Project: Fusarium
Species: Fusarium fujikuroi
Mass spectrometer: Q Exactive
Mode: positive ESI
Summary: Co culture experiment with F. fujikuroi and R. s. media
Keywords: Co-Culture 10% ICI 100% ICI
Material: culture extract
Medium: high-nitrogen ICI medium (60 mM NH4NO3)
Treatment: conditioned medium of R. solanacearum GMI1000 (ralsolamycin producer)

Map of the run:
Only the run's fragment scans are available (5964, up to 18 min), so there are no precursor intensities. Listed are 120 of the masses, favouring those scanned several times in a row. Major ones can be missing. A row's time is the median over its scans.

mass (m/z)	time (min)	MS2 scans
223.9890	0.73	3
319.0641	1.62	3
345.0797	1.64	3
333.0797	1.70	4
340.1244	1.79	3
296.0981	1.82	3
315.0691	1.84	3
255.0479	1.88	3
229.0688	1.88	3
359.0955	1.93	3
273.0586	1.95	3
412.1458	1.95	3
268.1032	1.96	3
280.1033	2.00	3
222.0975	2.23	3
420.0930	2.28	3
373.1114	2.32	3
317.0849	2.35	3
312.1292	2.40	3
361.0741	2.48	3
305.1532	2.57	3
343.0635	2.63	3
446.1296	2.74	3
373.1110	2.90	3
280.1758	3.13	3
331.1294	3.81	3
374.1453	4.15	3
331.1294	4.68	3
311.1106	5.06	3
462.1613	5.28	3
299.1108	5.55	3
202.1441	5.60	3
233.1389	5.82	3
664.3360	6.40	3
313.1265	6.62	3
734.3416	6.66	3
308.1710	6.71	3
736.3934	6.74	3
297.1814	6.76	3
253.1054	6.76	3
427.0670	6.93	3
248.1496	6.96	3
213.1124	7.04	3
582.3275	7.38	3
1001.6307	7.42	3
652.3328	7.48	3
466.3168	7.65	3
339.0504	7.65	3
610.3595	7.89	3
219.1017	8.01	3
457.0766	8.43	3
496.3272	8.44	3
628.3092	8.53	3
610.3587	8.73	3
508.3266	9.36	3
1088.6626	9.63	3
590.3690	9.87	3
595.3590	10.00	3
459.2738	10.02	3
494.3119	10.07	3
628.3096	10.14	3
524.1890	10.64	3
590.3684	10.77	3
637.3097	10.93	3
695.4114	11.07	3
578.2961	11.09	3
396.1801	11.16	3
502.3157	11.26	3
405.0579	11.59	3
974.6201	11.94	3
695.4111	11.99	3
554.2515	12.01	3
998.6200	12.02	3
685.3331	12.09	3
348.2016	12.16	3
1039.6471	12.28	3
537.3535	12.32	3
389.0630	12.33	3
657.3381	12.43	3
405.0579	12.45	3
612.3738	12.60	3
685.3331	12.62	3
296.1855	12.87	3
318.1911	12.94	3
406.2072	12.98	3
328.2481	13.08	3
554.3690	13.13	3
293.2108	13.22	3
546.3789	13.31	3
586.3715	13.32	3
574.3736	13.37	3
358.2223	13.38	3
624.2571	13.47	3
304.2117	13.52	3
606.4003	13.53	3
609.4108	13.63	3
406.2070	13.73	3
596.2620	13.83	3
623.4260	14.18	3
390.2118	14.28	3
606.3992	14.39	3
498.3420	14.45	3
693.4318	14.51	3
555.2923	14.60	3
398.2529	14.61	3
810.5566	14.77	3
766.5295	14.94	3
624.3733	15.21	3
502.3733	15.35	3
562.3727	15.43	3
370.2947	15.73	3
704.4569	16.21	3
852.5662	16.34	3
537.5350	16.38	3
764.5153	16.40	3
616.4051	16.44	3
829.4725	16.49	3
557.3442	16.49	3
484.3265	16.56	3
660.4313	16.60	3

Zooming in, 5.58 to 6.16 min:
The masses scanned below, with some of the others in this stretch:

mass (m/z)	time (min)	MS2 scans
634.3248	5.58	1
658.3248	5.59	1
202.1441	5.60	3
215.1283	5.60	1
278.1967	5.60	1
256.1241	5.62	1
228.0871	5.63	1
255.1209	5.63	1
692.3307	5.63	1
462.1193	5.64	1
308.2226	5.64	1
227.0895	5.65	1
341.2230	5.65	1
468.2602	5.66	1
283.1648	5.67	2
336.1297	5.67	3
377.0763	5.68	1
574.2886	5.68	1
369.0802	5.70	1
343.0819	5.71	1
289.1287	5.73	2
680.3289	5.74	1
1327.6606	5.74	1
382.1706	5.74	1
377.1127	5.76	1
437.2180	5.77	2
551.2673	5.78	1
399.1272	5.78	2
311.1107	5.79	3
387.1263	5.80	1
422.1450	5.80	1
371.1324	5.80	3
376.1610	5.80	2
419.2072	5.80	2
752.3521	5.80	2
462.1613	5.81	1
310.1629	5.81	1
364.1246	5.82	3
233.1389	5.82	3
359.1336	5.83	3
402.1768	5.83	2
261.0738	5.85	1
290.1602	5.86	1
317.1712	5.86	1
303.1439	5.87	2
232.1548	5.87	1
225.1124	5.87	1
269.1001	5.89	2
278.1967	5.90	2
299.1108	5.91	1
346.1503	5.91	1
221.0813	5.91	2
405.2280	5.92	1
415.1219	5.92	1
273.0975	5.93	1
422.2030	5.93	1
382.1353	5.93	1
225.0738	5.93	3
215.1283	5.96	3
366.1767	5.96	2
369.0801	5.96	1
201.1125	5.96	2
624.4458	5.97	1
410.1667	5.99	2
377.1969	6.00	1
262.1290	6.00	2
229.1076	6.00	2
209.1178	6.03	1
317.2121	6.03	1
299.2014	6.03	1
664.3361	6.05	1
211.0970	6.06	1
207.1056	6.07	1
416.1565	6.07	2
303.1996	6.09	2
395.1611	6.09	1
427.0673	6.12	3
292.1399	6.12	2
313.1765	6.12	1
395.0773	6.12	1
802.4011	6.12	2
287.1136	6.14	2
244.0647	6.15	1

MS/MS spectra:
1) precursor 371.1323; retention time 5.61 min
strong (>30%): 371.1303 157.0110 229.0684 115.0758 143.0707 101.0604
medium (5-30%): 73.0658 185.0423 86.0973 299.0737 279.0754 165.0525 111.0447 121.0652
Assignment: Fragments with one fitting formula: 121.0652 C8H9O+, 115.0758 C6H11O2+, 111.0447 C6H7O2+, 101.0604 C5H9O2+, 86.0973 C5H12N+.

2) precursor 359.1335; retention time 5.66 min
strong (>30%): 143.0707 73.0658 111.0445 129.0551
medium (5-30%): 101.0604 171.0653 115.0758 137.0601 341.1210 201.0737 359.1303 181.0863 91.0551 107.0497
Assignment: Ion formula C16H23O9+; adduct and structure open.
Fragment ions: 181.0863: C10H13O3+ (loss of C6H10O6); 171.0653: C8H11O4+ (loss of C8H12O5); 137.0601: C8H9O2+; 129.0551: C6H9O3+; 115.0758: C6H11O2+; 111.0445: C6H7O2+; 107.0497: C7H7O+; 101.0604: C5H9O2+; 91.0551: C7H7+; 73.0658: C4H9O+

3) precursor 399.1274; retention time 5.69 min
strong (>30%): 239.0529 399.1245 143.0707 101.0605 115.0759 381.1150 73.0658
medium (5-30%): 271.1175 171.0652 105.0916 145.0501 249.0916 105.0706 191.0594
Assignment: Fragments with one fitting formula: 145.0501 C6H9O4+, 115.0759 C6H11O2+, 105.0916 C5H13O2+, 105.0706 C8H9+, 101.0605 C5H9O2+. Tentative formulas, best first: C18H22F2N2O4P+, score 0.78; C12H24N4O9P+, score 0.10. Top candidate: [M+H]+ of C18H21F2N2O4P.

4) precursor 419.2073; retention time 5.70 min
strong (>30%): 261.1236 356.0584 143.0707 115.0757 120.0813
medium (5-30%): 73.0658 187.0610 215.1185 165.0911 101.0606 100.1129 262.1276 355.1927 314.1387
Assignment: Losses from the precursor: CH2O2 + H2O to 355.1927. Fragments with one fitting formula: 120.0813 C8H10N+, 115.0757 C6H11O2+, 101.0606 C5H9O2+, 100.1129 C6H14N+.

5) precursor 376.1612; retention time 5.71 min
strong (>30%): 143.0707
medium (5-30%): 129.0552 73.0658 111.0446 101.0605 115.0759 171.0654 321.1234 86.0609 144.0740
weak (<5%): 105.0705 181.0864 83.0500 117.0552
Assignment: Fragments with one fitting formula: 129.0552 C6H9O3+, 115.0759 C6H11O2+, 111.0446 C6H7O2+, 101.0605 C5H9O2+, 86.0609 C4H8NO+. Tentative formulas, best first: C16H26NO9+, score 0.13.

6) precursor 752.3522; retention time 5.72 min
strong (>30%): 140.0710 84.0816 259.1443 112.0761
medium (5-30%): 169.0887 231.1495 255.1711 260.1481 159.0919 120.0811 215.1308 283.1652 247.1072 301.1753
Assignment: Fragments with one fitting formula: 159.0919 C10H11N2+, 140.0710 C7H10NO2+, 120.0811 C8H10N+, 112.0761 C6H10NO+, 84.0816 C5H10N+.

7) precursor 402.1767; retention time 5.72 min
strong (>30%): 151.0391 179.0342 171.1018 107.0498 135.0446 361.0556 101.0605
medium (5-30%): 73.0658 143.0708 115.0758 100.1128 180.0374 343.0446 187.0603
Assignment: Fragments with one fitting formula: 115.0758 C6H11O2+, 107.0498 C7H7O+, 101.0605 C5H9O2+, 100.1128 C6H14N+. Tentative formulas, best first: C18H28NO9+, score 0.17.

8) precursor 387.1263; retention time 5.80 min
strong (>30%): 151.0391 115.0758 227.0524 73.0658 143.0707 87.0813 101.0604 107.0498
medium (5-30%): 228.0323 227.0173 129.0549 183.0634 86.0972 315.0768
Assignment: Fragments with one fitting formula: 129.0549 C6H9O3+, 115.0758 C6H11O2+, 107.0498 C7H7O+, 101.0604 C5H9O2+, 87.0813 C5H11O+, 86.0972 C5H12N+.

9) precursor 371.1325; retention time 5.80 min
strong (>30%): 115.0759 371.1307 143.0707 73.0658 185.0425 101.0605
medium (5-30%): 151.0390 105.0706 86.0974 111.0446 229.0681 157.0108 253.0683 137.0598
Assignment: Fragments with one fitting formula: 115.0759 C6H11O2+, 111.0446 C6H7O2+, 105.0706 C8H9+, 101.0605 C5H9O2+, 86.0974 C5H12N+.

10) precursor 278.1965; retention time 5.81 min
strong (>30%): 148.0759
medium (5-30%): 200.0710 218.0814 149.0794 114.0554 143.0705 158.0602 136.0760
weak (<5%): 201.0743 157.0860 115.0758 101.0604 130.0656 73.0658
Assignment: Tentative composition C13H28NO5+. This spectrum alone may not be enough to confirm it.

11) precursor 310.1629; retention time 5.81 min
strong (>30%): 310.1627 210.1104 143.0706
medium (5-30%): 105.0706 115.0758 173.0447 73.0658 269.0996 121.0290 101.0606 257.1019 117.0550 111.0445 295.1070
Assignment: Fragments with one fitting formula: 117.0550 C5H9O3+, 115.0758 C6H11O2+, 111.0445 C6H7O2+, 105.0706 C8H9+, 101.0606 C5H9O2+.

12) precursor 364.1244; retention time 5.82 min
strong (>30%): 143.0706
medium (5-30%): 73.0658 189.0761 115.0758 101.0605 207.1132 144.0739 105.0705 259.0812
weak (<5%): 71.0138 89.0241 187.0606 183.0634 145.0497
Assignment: Fragments with one fitting formula: 115.0758 C6H11O2+, 105.0705 C8H9+, 101.0605 C5H9O2+. Tentative formulas, best first: C14H22NO10+, score 0.23.

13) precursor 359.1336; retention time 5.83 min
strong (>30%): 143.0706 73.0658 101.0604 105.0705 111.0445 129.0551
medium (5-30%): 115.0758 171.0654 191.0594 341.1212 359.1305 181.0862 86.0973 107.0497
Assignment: Ion formula C16H23O9+; adduct and structure open.
Fragment ions: 181.0862: C10H13O3+ (loss of C6H10O6); 171.0654: C8H11O4+ (loss of C8H12O5); 129.0551: C6H9O3+; 115.0758: C6H11O2+; 111.0445: C6H7O2+; 107.0497: C7H7O+; 105.0705: C8H9+; 101.0604: C5H9O2+; 73.0658: C4H9O+

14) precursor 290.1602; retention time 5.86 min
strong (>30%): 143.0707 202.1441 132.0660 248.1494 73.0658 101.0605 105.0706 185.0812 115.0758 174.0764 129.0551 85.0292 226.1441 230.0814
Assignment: Ion C13H24NO6+, likely [M+H]+ of C13H23NO6; structure open.
Fragment ions: 248.1494: C11H22NO5+ (loss of C2H2O); 226.1441: C12H20NO3+ (loss of CH2O2 + H2O); 202.1441: C10H20NO3+ (loss of C3H4O3); 185.0812: C9H13O4+ (loss of C4H11NO2); 174.0764: C7H12NO4+ (loss of C6H12O2); 132.0660: C5H10NO3+ (loss of C8H14O3); 129.0551: C6H9O3+ (loss of C7H15NO3); 115.0758: C6H11O2+ (loss of C7H13NO4); 105.0706: C8H9+; 101.0605: C5H9O2+ (loss of C8H15NO4); 85.0292: C4H5O2+; 73.0658: C4H9O+

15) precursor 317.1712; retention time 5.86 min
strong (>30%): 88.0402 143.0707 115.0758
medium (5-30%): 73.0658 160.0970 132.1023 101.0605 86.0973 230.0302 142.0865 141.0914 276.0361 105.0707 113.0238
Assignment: Tentative composition C14H25N2O6+. This spectrum alone may not be enough to confirm it.
Fragment ions: 160.0970: C7H14NO3+ (loss of C7H11NO3); 142.0865: C7H12NO2+ (loss of C7H13NO4); 141.0914: C8H13O2+ (loss of C6H12N2O4); 132.1023: C6H14NO2+ (loss of C8H11NO4); 115.0758: C6H11O2+; 113.0238: C5H5O3+; 105.0707: C8H9+; 101.0605: C5H9O2+; 88.0402: C3H6NO2+; 86.0973: C5H12N+; 73.0658: C4H9O+

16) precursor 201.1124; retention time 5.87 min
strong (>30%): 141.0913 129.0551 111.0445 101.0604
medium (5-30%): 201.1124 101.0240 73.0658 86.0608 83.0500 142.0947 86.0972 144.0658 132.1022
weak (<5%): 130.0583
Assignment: Ion formula C10H17O4+; adduct and structure open.
Fragment ions: 201.1124: C10H17O4+ precursor; 141.0913: C8H13O2+ (loss of C2H4O2); 129.0551: C6H9O3+ (loss of C4H8O); 111.0445: C6H7O2+ (loss of C4H10O2); 101.0604: C5H9O2+ (loss of C5H8O2); 101.0240: C4H5O3+ (loss of C6H12O); 83.0500: C5H7O+ (loss of C5H10O3); 73.0658: C4H9O+ (loss of C6H8O3)

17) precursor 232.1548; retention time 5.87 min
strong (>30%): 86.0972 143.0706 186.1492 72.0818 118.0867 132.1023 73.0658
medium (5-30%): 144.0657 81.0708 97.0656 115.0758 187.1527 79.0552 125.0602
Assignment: Ion formula C11H22NO4+; adduct and structure open. Likely class: Carboxylic acids and derivatives.
Fragment ions: 186.1492: C10H20NO2+ (loss of CH2O2); 144.0657: C6H10NO3+ (loss of C5H12O); 132.1023: C6H14NO2+ (loss of C5H8O2); 125.0602: C7H9O2+; 118.0867: C5H12NO2+ (loss of C6H10O2); 115.0758: C6H11O2+ (loss of C5H11NO2); 97.0656: C6H9O+ (loss of C5H13NO3); 86.0972: C5H12N+ (loss of C6H10O4); 81.0708: C6H9+ (loss of C5H13NO4); 79.0552: C6H7+; 73.0658: C4H9O+ (loss of C7H13NO3); 72.0818: C4H10N+ (loss of C7H12O4)

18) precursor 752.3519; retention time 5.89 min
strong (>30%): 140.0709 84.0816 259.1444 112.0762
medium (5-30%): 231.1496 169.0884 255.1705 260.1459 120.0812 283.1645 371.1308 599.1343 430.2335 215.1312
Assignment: Fragments with one fitting formula: 140.0709 C7H10NO2+, 120.0812 C8H10N+, 112.0762 C6H10NO+, 84.0816 C5H10N+.

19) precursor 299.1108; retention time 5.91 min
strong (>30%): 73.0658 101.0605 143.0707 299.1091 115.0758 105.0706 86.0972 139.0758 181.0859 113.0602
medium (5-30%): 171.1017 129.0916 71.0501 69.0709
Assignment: Fragments with one fitting formula: 129.0916 C7H13O2+, 115.0758 C6H11O2+, 113.0602 C6H9O2+, 105.0706 C8H9+, 101.0605 C5H9O2+, 86.0972 C5H12N+.

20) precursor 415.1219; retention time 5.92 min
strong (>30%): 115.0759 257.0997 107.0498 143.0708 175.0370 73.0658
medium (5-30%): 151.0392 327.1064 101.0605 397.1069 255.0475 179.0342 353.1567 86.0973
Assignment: Fragments with one fitting formula: 115.0759 C6H11O2+, 107.0498 C7H7O+, 101.0605 C5H9O2+, 86.0973 C5H12N+.

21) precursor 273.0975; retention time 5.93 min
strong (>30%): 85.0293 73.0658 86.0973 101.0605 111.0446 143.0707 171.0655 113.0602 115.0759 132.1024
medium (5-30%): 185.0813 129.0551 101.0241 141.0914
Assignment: Losses from the precursor: C6H10O5 to 111.0446. Fragments with one fitting formula: 141.0914 C8H13O2+, 129.0551 C6H9O3+, 115.0759 C6H11O2+, 113.0602 C6H9O2+, 111.0446 C6H7O2+, 101.0605 C5H9O2+, 101.0241 C4H5O3+, 86.0973 C5H12N+, 85.0293 C4H5O2+.

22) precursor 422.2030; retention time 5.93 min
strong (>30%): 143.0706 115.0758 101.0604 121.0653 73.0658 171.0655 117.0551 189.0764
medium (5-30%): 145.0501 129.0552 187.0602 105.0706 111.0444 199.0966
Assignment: Fragments with one fitting formula: 145.0501 C6H9O4+, 129.0552 C6H9O3+, 121.0653 C8H9O+, 117.0551 C5H9O3+, 115.0758 C6H11O2+, 111.0444 C6H7O2+, 105.0706 C8H9+, 101.0604 C5H9O2+. Tentative formulas, best first: C18H32NO10+, score 0.30.

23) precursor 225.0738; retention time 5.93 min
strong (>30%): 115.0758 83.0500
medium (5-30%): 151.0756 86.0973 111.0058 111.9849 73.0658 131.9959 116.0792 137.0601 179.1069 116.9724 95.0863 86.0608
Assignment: Fragments with one fitting formula: 115.0758 C6H11O2+, 95.0863 C7H11+, 86.0608 C4H8NO+, 83.0500 C5H7O+.

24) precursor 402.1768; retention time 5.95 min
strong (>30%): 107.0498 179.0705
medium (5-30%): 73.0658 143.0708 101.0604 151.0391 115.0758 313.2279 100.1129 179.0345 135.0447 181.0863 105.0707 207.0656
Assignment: Fragments with one fitting formula: 115.0758 C6H11O2+, 107.0498 C7H7O+, 105.0707 C8H9+, 101.0604 C5H9O2+, 100.1129 C6H14N+. Tentative formulas, best first: C18H28NO9+, score 0.09.

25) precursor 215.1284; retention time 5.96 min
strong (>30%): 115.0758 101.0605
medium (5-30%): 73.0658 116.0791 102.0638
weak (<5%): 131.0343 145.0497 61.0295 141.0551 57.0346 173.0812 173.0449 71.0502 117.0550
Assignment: Tentative composition C11H19O4+.
Fragment ions: 115.0758: C6H11O2+ (loss of C5H8O2); 101.0605: C5H9O2+ (loss of C6H10O2); 73.0658: C4H9O+ (loss of C7H10O3)

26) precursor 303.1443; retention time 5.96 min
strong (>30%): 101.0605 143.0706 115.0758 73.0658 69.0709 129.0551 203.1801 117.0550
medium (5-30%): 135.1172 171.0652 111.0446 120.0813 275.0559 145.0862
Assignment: Fragments with one fitting formula: 145.0862 C7H13O3+, 135.1172 C10H15+, 129.0551 C6H9O3+, 120.0813 C8H10N+, 117.0550 C5H9O3+, 115.0758 C6H11O2+, 111.0446 C6H7O2+, 101.0605 C5H9O2+.

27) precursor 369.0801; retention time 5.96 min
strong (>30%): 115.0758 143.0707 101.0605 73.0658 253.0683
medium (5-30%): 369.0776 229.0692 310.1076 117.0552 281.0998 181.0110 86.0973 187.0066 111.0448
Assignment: Fragments with one fitting formula: 117.0552 C5H9O3+, 115.0758 C6H11O2+, 111.0448 C6H7O2+, 101.0605 C5H9O2+, 86.0973 C5H12N+.

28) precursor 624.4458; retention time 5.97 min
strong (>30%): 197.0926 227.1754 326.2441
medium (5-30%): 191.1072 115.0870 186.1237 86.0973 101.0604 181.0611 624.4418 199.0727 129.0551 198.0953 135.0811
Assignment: Fragments with one fitting formula: 135.0811 C9H11O+, 129.0551 C6H9O3+, 115.0870 C5H11N2O+, 101.0604 C5H9O2+, 86.0973 C5H12N+.

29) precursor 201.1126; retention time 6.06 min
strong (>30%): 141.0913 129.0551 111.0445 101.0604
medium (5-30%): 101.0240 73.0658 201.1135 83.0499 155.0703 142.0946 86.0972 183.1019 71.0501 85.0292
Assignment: Ion formula C10H17O4+; adduct and structure open.
Fragment ions: 201.1135: C10H17O4+ precursor; 183.1019: C10H15O3+ (loss of H2O); 155.0703: C8H11O3+ (loss of C2H6O); 141.0913: C8H13O2+ (loss of C2H4O2); 129.0551: C6H9O3+ (loss of C4H8O); 111.0445: C6H7O2+ (loss of C4H10O2); 101.0604: C5H9O2+ (loss of C5H8O2); 101.0240: C4H5O3+ (loss of C6H12O); 85.0292: C4H5O2+ (loss of C6H12O2); 83.0499: C5H7O+ (loss of C5H10O3); 73.0658: C4H9O+ (loss of C6H8O3); 71.0501: C4H7O+ (loss of C6H10O3)
Candidates for C10H16O4 [M+H]+, with the chance of each: 1,6-dioxacyclododecane-7,12-dione, O=C1CCCCC(=O)OCCCCO1 (0.10); not listed (0.90)

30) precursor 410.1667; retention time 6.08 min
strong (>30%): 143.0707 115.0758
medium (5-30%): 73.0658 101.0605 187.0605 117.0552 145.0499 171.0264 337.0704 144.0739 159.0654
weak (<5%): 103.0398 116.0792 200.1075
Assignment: Tentative composition C16H28NO11+.
Fragment ions: 187.0605: C8H11O5+; 159.0654: C7H11O4+; 145.0499: C6H9O4+; 117.0552: C5H9O3+; 115.0758: C6H11O2+; 103.0398: C4H7O3+; 101.0605: C5H9O2+; 73.0658: C4H9O+

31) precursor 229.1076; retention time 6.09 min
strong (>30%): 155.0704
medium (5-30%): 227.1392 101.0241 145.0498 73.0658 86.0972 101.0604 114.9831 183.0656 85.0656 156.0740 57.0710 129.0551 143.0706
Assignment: Losses from the precursor: C2H6O to 183.0656. Fragments with one fitting formula: 129.0551 C6H9O3+, 101.0604 C5H9O2+, 101.0241 C4H5O3+, 86.0972 C5H12N+, 85.0656 C5H9O+.

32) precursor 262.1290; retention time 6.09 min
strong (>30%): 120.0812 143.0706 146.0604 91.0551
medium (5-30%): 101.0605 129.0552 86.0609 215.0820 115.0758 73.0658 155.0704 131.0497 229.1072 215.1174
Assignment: Fragments with one fitting formula: 129.0552 C6H9O3+, 115.0758 C6H11O2+, 101.0605 C5H9O2+, 86.0609 C4H8NO+. Tentative formulas, best first: C11H20NO6+, score 0.46.

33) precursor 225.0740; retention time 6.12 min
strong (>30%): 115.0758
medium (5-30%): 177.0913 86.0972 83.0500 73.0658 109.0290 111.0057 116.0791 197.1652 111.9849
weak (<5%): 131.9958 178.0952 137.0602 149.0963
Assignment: Fragments with one fitting formula: 115.0758 C6H11O2+, 83.0500 C5H7O+.

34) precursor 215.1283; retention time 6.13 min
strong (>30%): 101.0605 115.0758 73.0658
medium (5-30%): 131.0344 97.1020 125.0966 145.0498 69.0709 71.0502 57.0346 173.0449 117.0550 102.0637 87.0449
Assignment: Tentative composition C11H19O4+.
Fragment ions: 145.0498: C6H9O4+ (loss of C5H10); 131.0344: C5H7O4+ (loss of C6H12); 125.0966: C8H13O+ (loss of C3H6O3); 117.0550: C5H9O3+ (loss of C6H10O); 115.0758: C6H11O2+ (loss of C5H8O2); 101.0605: C5H9O2+ (loss of C6H10O2); 97.1020: C7H13+ (loss of C4H6O4); 87.0449: C4H7O2+ (loss of C7H12O2); 73.0658: C4H9O+ (loss of C7H10O3); 71.0502: C4H7O+ (loss of C7H12O3); 69.0709: C5H9+ (loss of C6H10O4); 57.0346: C3H5O+ (loss of C8H14O3)

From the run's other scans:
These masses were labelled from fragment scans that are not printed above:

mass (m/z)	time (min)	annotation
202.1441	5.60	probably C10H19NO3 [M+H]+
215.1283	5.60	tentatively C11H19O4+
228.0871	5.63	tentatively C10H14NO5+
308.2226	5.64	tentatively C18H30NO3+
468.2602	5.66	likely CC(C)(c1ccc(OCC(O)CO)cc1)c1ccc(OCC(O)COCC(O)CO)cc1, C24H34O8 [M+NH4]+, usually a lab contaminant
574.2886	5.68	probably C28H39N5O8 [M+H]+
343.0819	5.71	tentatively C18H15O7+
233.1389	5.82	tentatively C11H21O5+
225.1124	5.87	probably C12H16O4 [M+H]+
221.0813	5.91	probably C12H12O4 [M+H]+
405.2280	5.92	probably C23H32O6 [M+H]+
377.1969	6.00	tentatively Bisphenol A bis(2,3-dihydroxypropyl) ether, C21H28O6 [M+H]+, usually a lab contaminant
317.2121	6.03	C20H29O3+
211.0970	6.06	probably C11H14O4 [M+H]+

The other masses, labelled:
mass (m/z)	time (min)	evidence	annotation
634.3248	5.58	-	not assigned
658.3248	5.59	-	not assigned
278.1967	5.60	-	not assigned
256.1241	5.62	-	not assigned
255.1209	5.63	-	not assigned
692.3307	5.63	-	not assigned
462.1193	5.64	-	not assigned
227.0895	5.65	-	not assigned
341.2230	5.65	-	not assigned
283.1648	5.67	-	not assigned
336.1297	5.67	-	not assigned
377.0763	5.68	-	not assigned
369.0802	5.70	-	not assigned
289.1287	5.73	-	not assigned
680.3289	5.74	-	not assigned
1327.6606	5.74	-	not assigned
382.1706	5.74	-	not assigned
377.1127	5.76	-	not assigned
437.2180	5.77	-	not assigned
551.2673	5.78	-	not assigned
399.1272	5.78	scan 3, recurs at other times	not assigned (perhaps background, or a peak's tail)
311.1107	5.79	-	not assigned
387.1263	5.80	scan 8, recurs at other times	not assigned (perhaps background, or a peak's tail)
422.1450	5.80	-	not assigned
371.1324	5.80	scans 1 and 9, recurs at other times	not assigned (perhaps background, or a peak's tail)
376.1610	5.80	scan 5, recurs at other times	not assigned (perhaps background, or a peak's tail)
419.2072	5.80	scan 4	not assigned
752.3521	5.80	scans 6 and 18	not assigned
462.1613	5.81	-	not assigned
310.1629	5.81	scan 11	not assigned
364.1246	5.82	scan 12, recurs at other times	not assigned (perhaps background, or a peak's tail)
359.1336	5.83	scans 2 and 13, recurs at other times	C16H23O9+ (perhaps background, or a peak's tail)
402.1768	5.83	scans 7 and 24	not assigned
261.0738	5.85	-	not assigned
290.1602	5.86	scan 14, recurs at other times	probably C13H23NO6 [M+H]+ (perhaps background, or a peak's tail)
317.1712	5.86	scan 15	tentatively C14H25N2O6+
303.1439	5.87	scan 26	not assigned
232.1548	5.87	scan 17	C11H22NO4+
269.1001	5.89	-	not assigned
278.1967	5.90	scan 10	tentatively C13H28NO5+
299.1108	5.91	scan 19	not assigned
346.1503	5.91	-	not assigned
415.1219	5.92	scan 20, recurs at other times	not assigned (perhaps background, or a peak's tail)
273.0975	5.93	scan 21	not assigned
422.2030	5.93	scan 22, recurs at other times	not assigned (perhaps background, or a peak's tail)
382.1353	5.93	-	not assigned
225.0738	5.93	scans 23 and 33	not assigned
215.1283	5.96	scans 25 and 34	tentatively C11H19O4+
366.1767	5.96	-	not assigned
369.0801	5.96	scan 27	not assigned
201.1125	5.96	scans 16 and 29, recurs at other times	C10H17O4+ (perhaps background, or a peak's tail)
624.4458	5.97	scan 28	not assigned
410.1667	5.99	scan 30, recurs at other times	tentatively C16H28NO11+ (perhaps background, or a peak's tail)
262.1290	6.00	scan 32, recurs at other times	not assigned (perhaps background, or a peak's tail)
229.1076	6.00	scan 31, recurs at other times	not assigned (perhaps background, or a peak's tail)
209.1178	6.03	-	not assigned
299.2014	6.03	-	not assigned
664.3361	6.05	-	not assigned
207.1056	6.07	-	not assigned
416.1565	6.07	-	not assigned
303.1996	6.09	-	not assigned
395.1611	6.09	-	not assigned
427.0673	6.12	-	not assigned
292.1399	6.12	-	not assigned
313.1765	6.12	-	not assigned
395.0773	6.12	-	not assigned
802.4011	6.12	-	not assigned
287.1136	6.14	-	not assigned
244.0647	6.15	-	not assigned